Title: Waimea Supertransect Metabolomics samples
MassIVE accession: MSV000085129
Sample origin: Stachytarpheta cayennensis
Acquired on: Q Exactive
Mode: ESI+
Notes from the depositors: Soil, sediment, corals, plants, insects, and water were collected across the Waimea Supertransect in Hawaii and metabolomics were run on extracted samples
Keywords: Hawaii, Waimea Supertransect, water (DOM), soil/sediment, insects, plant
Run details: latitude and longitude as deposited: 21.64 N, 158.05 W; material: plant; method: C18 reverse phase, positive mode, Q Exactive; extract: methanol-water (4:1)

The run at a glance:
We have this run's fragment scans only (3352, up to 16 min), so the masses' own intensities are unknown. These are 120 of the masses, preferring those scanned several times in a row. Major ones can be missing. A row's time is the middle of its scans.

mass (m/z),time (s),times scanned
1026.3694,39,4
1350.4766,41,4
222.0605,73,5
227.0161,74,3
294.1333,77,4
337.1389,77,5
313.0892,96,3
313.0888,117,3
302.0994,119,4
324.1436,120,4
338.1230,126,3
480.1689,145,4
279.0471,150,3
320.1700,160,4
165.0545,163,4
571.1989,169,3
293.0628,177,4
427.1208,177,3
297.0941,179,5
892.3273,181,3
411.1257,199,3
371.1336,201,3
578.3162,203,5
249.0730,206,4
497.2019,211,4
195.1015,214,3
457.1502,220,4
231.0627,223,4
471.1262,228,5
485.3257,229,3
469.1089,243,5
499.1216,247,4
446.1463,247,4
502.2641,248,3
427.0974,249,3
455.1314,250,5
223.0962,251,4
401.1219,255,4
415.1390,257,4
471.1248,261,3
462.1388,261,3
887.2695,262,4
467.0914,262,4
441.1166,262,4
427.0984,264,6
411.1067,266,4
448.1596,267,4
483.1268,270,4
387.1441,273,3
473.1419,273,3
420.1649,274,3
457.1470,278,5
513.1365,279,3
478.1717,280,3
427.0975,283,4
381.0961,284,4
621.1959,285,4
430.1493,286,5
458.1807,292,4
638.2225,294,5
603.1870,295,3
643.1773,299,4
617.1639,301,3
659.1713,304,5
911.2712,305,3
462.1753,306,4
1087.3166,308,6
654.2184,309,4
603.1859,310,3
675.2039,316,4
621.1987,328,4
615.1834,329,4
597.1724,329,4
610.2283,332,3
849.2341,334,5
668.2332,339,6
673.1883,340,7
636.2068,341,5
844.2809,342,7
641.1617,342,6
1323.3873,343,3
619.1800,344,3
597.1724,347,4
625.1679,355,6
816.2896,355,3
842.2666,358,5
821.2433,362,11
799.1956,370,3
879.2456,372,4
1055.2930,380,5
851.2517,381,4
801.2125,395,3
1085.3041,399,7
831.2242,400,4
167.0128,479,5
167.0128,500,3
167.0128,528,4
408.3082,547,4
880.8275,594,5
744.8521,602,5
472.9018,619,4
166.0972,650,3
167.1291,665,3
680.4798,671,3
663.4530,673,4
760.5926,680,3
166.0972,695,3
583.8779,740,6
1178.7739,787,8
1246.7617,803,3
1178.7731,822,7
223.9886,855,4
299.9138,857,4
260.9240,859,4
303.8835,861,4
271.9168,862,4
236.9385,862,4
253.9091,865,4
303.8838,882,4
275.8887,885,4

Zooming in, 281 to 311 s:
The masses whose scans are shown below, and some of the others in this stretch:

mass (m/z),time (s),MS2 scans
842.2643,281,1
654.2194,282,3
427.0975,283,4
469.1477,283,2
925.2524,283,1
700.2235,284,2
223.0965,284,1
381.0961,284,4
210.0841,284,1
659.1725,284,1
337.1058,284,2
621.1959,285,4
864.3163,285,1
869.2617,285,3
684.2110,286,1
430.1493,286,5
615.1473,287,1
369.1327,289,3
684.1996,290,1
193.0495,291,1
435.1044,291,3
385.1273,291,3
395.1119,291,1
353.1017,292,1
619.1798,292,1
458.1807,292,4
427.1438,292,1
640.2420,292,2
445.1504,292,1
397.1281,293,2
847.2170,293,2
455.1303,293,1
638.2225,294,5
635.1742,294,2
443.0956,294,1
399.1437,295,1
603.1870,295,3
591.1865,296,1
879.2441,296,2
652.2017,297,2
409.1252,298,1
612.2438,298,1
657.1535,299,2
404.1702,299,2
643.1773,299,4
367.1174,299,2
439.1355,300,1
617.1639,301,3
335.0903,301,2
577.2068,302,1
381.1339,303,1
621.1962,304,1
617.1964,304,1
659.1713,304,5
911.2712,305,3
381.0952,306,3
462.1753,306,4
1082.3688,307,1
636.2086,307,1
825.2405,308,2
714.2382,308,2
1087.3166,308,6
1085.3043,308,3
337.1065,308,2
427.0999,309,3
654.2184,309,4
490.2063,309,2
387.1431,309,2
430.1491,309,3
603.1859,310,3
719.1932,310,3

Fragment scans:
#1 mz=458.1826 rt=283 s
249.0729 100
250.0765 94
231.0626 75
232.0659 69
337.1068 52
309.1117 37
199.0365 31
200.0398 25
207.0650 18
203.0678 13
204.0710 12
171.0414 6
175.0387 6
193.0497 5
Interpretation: No formula scored well. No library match.

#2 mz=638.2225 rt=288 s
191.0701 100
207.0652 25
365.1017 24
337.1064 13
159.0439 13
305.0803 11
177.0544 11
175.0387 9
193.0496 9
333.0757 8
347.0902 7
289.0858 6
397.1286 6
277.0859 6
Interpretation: Likely formula C33H32O12 ([M+NH4]+, ion C33H36NO12+).
Fragment ions:
- 397.1286 C22H21O7+
- 365.1017 C21H17O6+
- 333.0757 C20H13O5+
- 305.0803 C19H13O4+
- 289.0858 C19H13O3+
- 277.0859 C18H13O3+
- 207.0652 C11H11O4+
- 193.0496 C10H9O4+
- 191.0701 C11H11O3+
- 177.0544 C10H9O3+
- 175.0387 C10H7O3+
- 159.0439 C10H7O2+

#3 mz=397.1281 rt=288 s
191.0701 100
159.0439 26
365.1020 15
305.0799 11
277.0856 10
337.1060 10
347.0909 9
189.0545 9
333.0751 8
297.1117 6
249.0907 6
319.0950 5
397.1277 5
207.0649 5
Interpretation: Composition C22H21O7+; not identified further.
Fragment ions:
- 397.1277 precursor
- 365.1020 C21H17O6+ (loss of CH4O)
- 347.0909 C21H15O5+
- 297.1117 C18H17O4+
- 277.0856 C18H13O3+
- 249.0907 C17H13O2+
- 207.0649 C11H11O4+
- 191.0701 C11H11O3+
- 189.0545 C11H9O3+
- 159.0439 C10H7O2+
Possible structures for C22H20O7 [M+H]+ (probability):
- 0.13 Preussomerin YT2, COC1CCC23Oc4cccc5c4C(Oc4ccc(O)c1c42)(O3)C(OC)CC5=O
- 0.03 COC(=O)C1=COC2OC3C(=Cc4ccc(C)c(OC)c4)C(=O)OC34C=CC1C24
- 0.84 not listed

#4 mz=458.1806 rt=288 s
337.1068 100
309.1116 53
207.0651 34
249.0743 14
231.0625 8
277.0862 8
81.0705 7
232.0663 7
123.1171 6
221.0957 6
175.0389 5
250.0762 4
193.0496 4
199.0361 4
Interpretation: Likely formula C24H24O8 ([M+NH4]+, ion C24H28NO8+). This scan alone may not settle the call.
Fragment ions:
- 337.1068 C20H17O5+
- 309.1116 C19H17O4+
- 277.0862 C18H13O3+
- 221.0957 C16H13O+
- 207.0651 C11H11O4+
- 175.0389 C10H7O3+
- 123.1171 C9H15+
- 81.0705 C6H9+

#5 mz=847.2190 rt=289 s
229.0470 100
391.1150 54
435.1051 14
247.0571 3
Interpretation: Tentative composition C44H40NaO16+. This ion alone may not settle the call.
Fragment ions:
- 435.1051 C22H20NaO8+
- 391.1150 C21H20NaO6+
- 229.0470 C11H10NaO4+

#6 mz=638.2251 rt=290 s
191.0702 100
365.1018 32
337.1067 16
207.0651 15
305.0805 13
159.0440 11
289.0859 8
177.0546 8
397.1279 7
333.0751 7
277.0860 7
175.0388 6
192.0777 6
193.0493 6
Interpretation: Likely formula C33H32O12 ([M+NH4]+, ion C33H36NO12+).
Fragment ions:
- 397.1279 C22H21O7+
- 365.1018 C21H17O6+
- 337.1067 C20H17O5+
- 305.0805 C19H13O4+
- 289.0859 C19H13O3+
- 277.0860 C18H13O3+
- 207.0651 C11H11O4+
- 193.0493 C10H9O4+
- 191.0702 C11H11O3+
- 177.0546 C10H9O3+
- 175.0388 C10H7O3+
- 159.0440 C10H7O2+

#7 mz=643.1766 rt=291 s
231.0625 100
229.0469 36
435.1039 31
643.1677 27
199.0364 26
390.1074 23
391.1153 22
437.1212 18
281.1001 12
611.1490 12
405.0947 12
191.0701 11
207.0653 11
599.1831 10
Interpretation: Likely formula C33H32O12 ([M+Na]+, ion C33H32NaO12+).
Fragment ions:
- 437.1212 C22H22NaO8+
- 405.0947 C21H18NaO7+
- 391.1153 C21H20NaO6+
- 390.1074 C21H19NaO6+•
- 281.1001 C12H18NaO6+
- 231.0625 C11H12NaO4+
- 229.0469 C11H10NaO4+
- 207.0653 C11H11O4+
- 199.0364 C10H8NaO3+
- 191.0701 C11H11O3+

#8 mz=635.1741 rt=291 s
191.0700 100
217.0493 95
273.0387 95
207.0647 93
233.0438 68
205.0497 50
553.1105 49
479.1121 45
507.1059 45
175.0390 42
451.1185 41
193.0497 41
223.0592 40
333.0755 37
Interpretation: Tentative composition C33H31O13+. This ion alone may not settle the call.

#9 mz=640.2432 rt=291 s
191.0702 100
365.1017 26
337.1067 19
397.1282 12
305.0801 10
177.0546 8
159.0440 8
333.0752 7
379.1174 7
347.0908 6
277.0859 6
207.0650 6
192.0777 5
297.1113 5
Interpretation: Candidate ion formulas, none certain: C30H44NO10P2+ 0.29; C39H34N3O6+ 0.14. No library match.

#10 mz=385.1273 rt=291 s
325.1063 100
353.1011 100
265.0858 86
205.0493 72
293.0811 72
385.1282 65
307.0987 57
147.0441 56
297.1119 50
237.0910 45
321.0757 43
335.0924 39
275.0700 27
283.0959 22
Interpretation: Composition C21H21O7+; not identified further.
Fragment ions:
- 385.1282 precursor
- 335.0924 C20H15O5+
- 321.0757 C19H13O5+
- 297.1119 C18H17O4+ (loss of C3H4O3)
- 293.0811 C18H13O4+ (loss of C3H8O3)
- 275.0700 C18H11O3+
- 265.0858 C17H13O3+
- 237.0910 C16H13O2+
- 205.0493 C11H9O4+
- 147.0441 C9H7O2+

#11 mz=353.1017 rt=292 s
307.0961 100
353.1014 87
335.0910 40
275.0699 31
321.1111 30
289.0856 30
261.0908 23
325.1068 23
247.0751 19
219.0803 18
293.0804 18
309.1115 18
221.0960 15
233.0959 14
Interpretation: Likely formula C20H16O6 ([M+H]+, ion C20H17O6+).
Fragment ions:
- 353.1014 precursor
- 335.0910 C20H15O5+ (loss of H2O)
- 325.1068 C19H17O5+ (loss of CO)
- 307.0961 C19H15O4+ (loss of CH2O2)
- 293.0804 C18H13O4+ (loss of C2H4O2)
- 289.0856 C19H13O3+ (loss of CH2O2 + H2O)
- 275.0699 C18H11O3+ (loss of C2H6O3)
- 261.0908 C18H13O2+ (loss of C2H4O4)
- 247.0751 C17H11O2+
- 233.0959 C17H13O+
- 221.0960 C16H13O+
- 219.0803 C16H11O+

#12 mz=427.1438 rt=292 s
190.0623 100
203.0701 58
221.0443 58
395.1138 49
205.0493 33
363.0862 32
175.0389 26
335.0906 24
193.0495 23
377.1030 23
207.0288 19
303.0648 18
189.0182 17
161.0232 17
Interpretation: Reads as calcium adduct ion (CaC17H29N3O5S+).

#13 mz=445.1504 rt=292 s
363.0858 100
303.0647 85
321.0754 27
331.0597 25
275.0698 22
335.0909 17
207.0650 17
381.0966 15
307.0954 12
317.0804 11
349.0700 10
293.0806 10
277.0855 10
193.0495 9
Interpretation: Likely formula C23H24O9 ([M+H]+, ion C23H25O9+). This ion alone may not settle the call.
Fragment ions:
- 381.0966 C21H17O7+
- 363.0858 C21H15O6+
- 335.0909 C20H15O5+
- 331.0597 C20H11O5+
- 317.0804 C20H13O4+
- 293.0806 C18H13O4+
- 277.0855 C18H13O3+
- 207.0650 C11H11O4+
- 193.0495 C10H9O4+

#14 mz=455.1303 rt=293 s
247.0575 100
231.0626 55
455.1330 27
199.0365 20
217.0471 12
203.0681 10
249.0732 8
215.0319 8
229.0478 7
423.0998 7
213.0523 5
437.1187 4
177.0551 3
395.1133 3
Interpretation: Likely formula C22H24O9 ([M+Na]+, ion C22H24NaO9+).
Fragment ions:
- 455.1330 precursor
- 249.0732 C11H14NaO5+
- 247.0575 C11H12NaO5+
- 231.0626 C11H12NaO4+
- 229.0478 C11H10NaO4+
- 217.0471 C10H10NaO4+
- 215.0319 C10H8NaO4+
- 213.0523 C11H10NaO3+
- 203.0681 C10H12NaO3+
- 199.0365 C10H8NaO3+

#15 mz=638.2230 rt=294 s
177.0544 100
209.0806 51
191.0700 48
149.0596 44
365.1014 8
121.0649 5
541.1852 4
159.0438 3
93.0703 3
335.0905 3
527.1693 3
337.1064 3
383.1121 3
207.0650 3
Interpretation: Likely formula C33H32O12 ([M+NH4]+, ion C33H36NO12+).
Fragment ions:
- 541.1852 C32H29O8+
- 365.1014 C21H17O6+
- 209.0806 C11H13O4+
- 191.0700 C11H11O3+
- 177.0544 C10H9O3+
- 149.0596 C9H9O2+
- 121.0649 C8H9O+

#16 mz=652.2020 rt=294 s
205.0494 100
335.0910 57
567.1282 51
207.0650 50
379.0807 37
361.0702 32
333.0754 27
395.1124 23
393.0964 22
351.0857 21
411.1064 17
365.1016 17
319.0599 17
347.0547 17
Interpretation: Likely formula C33H30O13 ([M+NH4]+, ion C33H34NO13+).
Fragment ions:
- 567.1282 C32H23O10+
- 395.1124 C22H19O7+
- 393.0964 C22H17O7+
- 379.0807 C21H15O7+
- 365.1016 C21H17O6+
- 361.0702 C21H13O6+
- 351.0857 C20H15O6+
- 347.0547 C20H11O6+
- 335.0910 C20H15O5+
- 333.0754 C20H13O5+
- 319.0599 C19H11O5+
- 207.0650 C11H11O4+
- 205.0494 C11H9O4+

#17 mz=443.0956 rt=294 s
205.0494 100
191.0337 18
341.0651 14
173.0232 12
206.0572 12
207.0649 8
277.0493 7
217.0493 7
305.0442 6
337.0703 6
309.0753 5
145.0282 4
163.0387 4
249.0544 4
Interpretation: Tentative composition C22H19O10+.
Fragment ions:
- 341.0651 C18H13O7+
- 337.0703 C19H13O6+
- 309.0753 C18H13O5+
- 277.0493 C17H9O4+
- 217.0493 C12H9O4+
- 207.0649 C11H11O4+
- 206.0572 C11H10O4+•
- 205.0494 C11H9O4+
- 191.0337 C10H7O4+
- 163.0387 C9H7O3+
- 145.0282 C9H5O2+

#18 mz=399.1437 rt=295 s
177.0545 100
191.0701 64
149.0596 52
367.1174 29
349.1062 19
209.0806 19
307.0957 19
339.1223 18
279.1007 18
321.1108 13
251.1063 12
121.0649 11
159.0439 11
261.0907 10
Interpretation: Tentative composition C22H23O7+.
Fragment ions:
- 367.1174 C21H19O6+ (loss of CH4O)
- 339.1223 C20H19O5+ (loss of C2H4O2)
- 261.0907 C18H13O2+
- 251.1063 C17H15O2+
- 209.0806 C11H13O4+
- 191.0701 C11H11O3+
- 177.0545 C10H9O3+
- 159.0439 C10H7O2+
- 149.0596 C9H9O2+
- 121.0649 C8H9O+

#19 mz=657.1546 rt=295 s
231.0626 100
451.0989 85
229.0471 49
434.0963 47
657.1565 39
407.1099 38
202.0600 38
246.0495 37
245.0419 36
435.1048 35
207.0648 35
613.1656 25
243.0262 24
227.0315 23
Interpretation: Tentative composition C33H30NaO13+.
Fragment ions:
- 657.1565 precursor
- 435.1048 C22H20NaO8+
- 407.1099 C21H20NaO7+
- 246.0495 C11H11NaO5+•
- 245.0419 C11H10NaO5+
- 243.0262 C11H8NaO5+
- 231.0626 C11H12NaO4+
- 229.0471 C11H10NaO4+
- 227.0315 C11H8NaO4+
- 207.0648 C11H11O4+
- 202.0600 C10H11NaO3+•

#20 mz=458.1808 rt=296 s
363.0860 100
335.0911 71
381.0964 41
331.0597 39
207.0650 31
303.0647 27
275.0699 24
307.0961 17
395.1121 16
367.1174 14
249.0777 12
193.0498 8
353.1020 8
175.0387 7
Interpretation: Likely formula C24H24O8 ([M+NH4]+, ion C24H28NO8+).
Fragment ions:
- 395.1121 C22H19O7+
- 381.0964 C21H17O7+
- 367.1174 C21H19O6+ (loss of C3H9NO2)
- 363.0860 C21H15O6+
- 353.1020 C20H17O6+
- 307.0961 C19H15O4+
- 207.0650 C11H11O4+
- 193.0498 C10H9O4+
- 175.0387 C10H7O3+

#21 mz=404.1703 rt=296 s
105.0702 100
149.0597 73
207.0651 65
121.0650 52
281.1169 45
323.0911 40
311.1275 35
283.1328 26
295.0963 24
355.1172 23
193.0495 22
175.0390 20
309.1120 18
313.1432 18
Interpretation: Tentative composition C21H26NO7+.
Fragment ions:
- 355.1172 C20H19O6+
- 323.0911 C19H15O5+
- 313.1432 C19H21O4+ (loss of C2H5NO3)
- 311.1275 C19H19O4+ (loss of C2H7NO3)
- 309.1120 C19H17O4+
- 295.0963 C18H15O4+
- 283.1328 C18H19O3+
- 281.1169 C18H17O3+
- 207.0651 C11H11O4+
- 193.0495 C10H9O4+
- 175.0390 C10H7O3+
- 149.0597 C9H9O2+
- 121.0650 C8H9O+
- 105.0702 C8H9+

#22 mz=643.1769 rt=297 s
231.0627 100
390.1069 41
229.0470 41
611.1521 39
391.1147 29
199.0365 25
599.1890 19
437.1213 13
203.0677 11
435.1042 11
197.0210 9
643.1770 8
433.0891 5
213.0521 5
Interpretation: Likely formula C33H32O12 ([M+Na]+, ion C33H32NaO12+).
Fragment ions:
- 643.1770 precursor
- 611.1521 C32H28NaO11+ (loss of CH4O)
- 599.1890 C32H32NaO10+ (loss of CO2)
- 437.1213 C22H22NaO8+
- 433.0891 C22H18NaO8+
- 391.1147 C21H20NaO6+
- 390.1069 C21H19NaO6+•
- 231.0627 C11H12NaO4+
- 229.0470 C11H10NaO4+
- 213.0521 C11H10NaO3+
- 203.0677 C10H12NaO3+
- 199.0365 C10H8NaO3+
- 197.0210 C10H6NaO3+

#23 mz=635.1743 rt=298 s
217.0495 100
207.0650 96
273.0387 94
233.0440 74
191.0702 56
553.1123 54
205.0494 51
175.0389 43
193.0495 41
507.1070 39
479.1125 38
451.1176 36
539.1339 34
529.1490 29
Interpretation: Comes out with scan 16, and together they fit one molecule, C33H30O13, as [M+NH4]+ there and [M+H]+ here. That would make the ion C33H31O13+.
Fragment ions:
- 553.1123 C31H21O10+
- 539.1339 C31H23O9+
- 529.1490 C30H25O9+
- 507.1070 C30H19O8+
- 451.1176 C28H19O6+
- 233.0440 C12H9O5+
- 217.0495 C12H9O4+
- 207.0650 C11H11O4+
- 205.0494 C11H9O4+
- 193.0495 C10H9O4+
- 191.0702 C11H11O3+
- 175.0389 C10H7O3+

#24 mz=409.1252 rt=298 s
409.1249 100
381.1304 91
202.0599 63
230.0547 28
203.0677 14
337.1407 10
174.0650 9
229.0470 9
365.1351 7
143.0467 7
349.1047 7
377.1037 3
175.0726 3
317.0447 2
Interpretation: Likely formula C21H22O7 ([M+Na]+, ion C21H22NaO7+).
Fragment ions:
- 409.1249 precursor
- 381.1304 C20H22NaO6+ (loss of CO)
- 349.1047 C19H18NaO5+ (loss of C2H4O2)
- 337.1407 C19H22NaO4+ (loss of C2O3)
- 230.0547 C11H11NaO4+•
- 229.0470 C11H10NaO4+
- 203.0677 C10H12NaO3+
- 202.0599 C10H11NaO3+•
- 143.0467 C8H8NaO+

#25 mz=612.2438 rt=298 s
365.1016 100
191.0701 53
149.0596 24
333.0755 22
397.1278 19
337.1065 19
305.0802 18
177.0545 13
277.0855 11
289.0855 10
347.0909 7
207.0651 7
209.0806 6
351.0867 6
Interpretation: Likely formula C32H34O11 ([M+NH4]+, ion C32H38NO11+). This ion alone may not settle the call.
Fragment ions:
- 397.1278 C22H21O7+
- 365.1016 C21H17O6+
- 351.0867 C20H15O6+
- 347.0909 C21H15O5+
- 337.1065 C20H17O5+
- 333.0755 C20H13O5+
- 289.0855 C19H13O3+
- 277.0855 C18H13O3+
- 209.0806 C11H13O4+
- 207.0651 C11H11O4+
- 191.0701 C11H11O3+
- 177.0545 C10H9O3+
- 149.0596 C9H9O2+

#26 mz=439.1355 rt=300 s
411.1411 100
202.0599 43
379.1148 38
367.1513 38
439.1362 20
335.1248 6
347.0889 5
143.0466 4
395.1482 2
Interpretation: Likely formula C22H24O8 ([M+Na]+, ion C22H24NaO8+).
Fragment ions:
- 439.1362 precursor
- 411.1411 C21H24NaO7+ (loss of CO)
- 379.1148 C20H20NaO6+ (loss of C2H4O2)
- 367.1513 C20H24NaO5+ (loss of C2O3)
- 347.0889 C19H16NaO5+ (loss of C3H8O3)
- 335.1248 C19H20NaO4+
- 202.0599 C10H11NaO3+•
- 143.0466 C8H8NaO+

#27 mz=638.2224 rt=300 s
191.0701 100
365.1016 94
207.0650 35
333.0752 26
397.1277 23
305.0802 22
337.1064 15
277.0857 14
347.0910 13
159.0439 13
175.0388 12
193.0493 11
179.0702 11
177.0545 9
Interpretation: Likely formula C33H32O12 ([M+NH4]+, ion C33H36NO12+).
Fragment ions:
- 397.1277 C22H21O7+
- 365.1016 C21H17O6+
- 347.0910 C21H15O5+
- 333.0752 C20H13O5+
- 277.0857 C18H13O3+
- 207.0650 C11H11O4+
- 193.0493 C10H9O4+
- 191.0701 C11H11O3+
- 179.0702 C10H11O3+
- 177.0545 C10H9O3+
- 175.0388 C10H7O3+
- 159.0439 C10H7O2+

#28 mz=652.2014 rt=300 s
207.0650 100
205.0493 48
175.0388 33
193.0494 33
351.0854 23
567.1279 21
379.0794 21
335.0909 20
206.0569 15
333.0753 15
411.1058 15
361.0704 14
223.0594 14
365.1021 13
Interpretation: Likely formula C33H30O13 ([M+NH4]+, ion C33H34NO13+).
Fragment ions:
- 567.1279 C32H23O10+
- 365.1021 C21H17O6+
- 361.0704 C21H13O6+
- 335.0909 C20H15O5+
- 333.0753 C20H13O5+
- 207.0650 C11H11O4+
- 206.0569 C11H10O4+•
- 205.0493 C11H9O4+
- 193.0494 C10H9O4+
- 175.0388 C10H7O3+

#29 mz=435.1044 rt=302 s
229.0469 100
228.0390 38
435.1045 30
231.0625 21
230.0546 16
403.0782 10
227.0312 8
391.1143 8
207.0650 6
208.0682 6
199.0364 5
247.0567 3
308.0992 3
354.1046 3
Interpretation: Composition C22H20NaO8+; not identified further.
Fragment ions:
- 435.1045 precursor
- 403.0782 C21H16NaO7+ (loss of CH4O)
- 231.0625 C11H12NaO4+
- 230.0546 C11H11NaO4+•
- 229.0469 C11H10NaO4+
- 228.0390 C11H9NaO4+•
- 227.0312 C11H8NaO4+
- 207.0650 C11H11O4+
- 199.0364 C10H8NaO3+

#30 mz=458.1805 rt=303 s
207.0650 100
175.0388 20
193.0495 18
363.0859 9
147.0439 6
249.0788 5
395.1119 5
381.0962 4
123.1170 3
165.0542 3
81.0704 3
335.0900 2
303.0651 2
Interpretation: Likely formula C24H24O8 ([M+NH4]+, ion C24H28NO8+). This scan alone may not settle the call.
Fragment ions:
- 395.1119 C22H19O7+
- 363.0859 C21H15O6+
- 207.0650 C11H11O4+
- 193.0495 C10H9O4+
- 175.0388 C10H7O3+
- 147.0439 C9H7O2+

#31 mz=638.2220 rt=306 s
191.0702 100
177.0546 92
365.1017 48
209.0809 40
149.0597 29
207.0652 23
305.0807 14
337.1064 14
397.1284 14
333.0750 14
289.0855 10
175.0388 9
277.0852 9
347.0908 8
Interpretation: Likely formula C33H32O12 ([M+NH4]+, ion C33H36NO12+).
Fragment ions:
- 397.1284 C22H21O7+
- 365.1017 C21H17O6+
- 347.0908 C21H15O5+
- 305.0807 C19H13O4+
- 289.0855 C19H13O3+
- 209.0809 C11H13O4+
- 207.0652 C11H11O4+
- 191.0702 C11H11O3+
- 177.0546 C10H9O3+
- 175.0388 C10H7O3+
- 149.0597 C9H9O2+

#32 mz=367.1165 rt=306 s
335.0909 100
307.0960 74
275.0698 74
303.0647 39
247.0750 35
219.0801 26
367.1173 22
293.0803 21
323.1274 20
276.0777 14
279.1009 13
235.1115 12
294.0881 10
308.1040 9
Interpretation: Composition C21H19O6+; not identified further.
Fragment ions:
- 367.1173 precursor
- 335.0909 C20H15O5+ (loss of CH4O)
- 323.1274 C20H19O4+ (loss of CO2)
- 307.0960 C19H15O4+ (loss of C2H4O2)
- 303.0647 C19H11O4+
- 276.0777 C18H12O3+•
- 275.0698 C18H11O3+ (loss of C3H8O3)
- 247.0750 C17H11O2+
- 235.1115 C17H15O+
- 219.0801 C16H11O+

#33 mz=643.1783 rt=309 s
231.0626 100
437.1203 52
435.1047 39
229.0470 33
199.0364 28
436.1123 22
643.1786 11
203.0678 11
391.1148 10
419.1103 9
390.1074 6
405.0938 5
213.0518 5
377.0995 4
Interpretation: Likely formula C33H32O12 ([M+Na]+, ion C33H32NaO12+).
Fragment ions:
- 643.1786 precursor
- 437.1203 C22H22NaO8+
- 436.1123 C22H21NaO8+•
- 435.1047 C22H20NaO8+
- 419.1103 C22H20NaO7+
- 405.0938 C21H18NaO7+
- 391.1148 C21H20NaO6+
- 377.0995 C20H18NaO6+
- 231.0626 C11H12NaO4+
- 229.0470 C11H10NaO4+
- 213.0518 C11H10NaO3+
- 203.0678 C10H12NaO3+
- 199.0364 C10H8NaO3+

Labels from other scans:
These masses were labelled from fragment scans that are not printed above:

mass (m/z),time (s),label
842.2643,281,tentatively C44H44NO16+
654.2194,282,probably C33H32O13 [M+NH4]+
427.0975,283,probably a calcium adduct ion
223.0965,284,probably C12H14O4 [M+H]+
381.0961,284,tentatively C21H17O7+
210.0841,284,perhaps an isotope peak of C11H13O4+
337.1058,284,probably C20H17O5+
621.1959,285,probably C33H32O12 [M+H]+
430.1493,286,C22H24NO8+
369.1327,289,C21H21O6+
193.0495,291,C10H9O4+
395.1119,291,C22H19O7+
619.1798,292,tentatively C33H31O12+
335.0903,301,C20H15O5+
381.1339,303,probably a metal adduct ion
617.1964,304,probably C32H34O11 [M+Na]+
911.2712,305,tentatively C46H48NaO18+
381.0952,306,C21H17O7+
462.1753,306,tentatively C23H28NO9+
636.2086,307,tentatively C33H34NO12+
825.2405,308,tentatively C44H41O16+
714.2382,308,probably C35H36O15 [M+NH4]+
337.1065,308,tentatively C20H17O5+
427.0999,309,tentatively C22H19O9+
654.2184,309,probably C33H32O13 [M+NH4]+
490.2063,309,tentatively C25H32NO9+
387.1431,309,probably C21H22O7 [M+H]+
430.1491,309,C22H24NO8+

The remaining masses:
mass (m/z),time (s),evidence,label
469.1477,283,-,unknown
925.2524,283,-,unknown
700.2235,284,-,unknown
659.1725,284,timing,probably [M+Na]+ of the molecule that gives 654.2194 (C33H32O13)
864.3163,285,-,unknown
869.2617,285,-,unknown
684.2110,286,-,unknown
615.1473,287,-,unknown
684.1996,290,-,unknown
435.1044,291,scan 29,C22H20NaO8+
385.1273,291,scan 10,C21H21O7+
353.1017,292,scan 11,probably C20H16O6 [M+H]+
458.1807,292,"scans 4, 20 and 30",probably C24H24O8 [M+NH4]+
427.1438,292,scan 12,probably a calcium adduct ion
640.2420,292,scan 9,unknown
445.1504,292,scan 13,probably C23H24O9 [M+H]+
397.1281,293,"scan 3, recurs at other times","C22H21O7+ (perhaps background, or a peak's tail)"
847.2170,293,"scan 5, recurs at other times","tentatively C44H40NaO16+ (perhaps background, or a peak's tail)"
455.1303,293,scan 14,probably C22H24O9 [M+Na]+
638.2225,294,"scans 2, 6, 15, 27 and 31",probably C33H32O12 [M+NH4]+
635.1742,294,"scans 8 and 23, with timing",probably [M+H]+ of the molecule that gives 652.2017 (C33H30O13)
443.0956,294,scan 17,tentatively C22H19O10+
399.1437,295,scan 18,tentatively C22H23O7+
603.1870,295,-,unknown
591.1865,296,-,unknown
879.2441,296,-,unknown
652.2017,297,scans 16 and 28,probably C33H30O13 [M+NH4]+
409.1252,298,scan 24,probably C21H22O7 [M+Na]+
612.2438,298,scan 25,probably C32H34O11 [M+NH4]+
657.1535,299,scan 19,tentatively C33H30NaO13+
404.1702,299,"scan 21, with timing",probably [M+NH4]+ of the molecule that gives 409.1252 (C21H22O7)
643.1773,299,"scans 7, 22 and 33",probably C33H32O12 [M+Na]+
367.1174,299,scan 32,C21H19O6+
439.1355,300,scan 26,probably C22H24O8 [M+Na]+
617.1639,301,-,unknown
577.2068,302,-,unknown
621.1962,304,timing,probably [M+H]+ of the molecule that gives 643.1773 (C33H32O12)
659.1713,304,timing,probably [M+Na]+ of the molecule that gives 654.2184 (C33H32O13)
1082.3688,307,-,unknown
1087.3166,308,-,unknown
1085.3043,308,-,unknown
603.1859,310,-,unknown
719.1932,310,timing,probably [M+Na]+ of the molecule that gives 714.2382 (C35H36O15)

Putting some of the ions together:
- At 282 s, 2 masses probably come from one molecule, C33H32O13: 654.2194 [M+NH4]+ and 659.1725 [M+Na]+.
- At 297 s, 2 masses probably come from one molecule, C33H30O13: 652.2017 [M+NH4]+ and 635.1742 [M+H]+.
- At 298 s, 2 masses probably come from one molecule, C21H22O7: 409.1252 [M+Na]+ and 404.1702 [M+NH4]+.
- At 299 s, 2 masses probably come from one molecule, C33H32O12: 643.1773 [M+Na]+ and 621.1962 [M+H]+.
- At 308 s, 2 masses probably come from one molecule, C35H36O15: 714.2382 [M+NH4]+ and 719.1932 [M+Na]+.
- At 309 s, 2 masses probably come from one molecule, C33H32O13: 654.2184 [M+NH4]+ and 659.1713 [M+Na]+.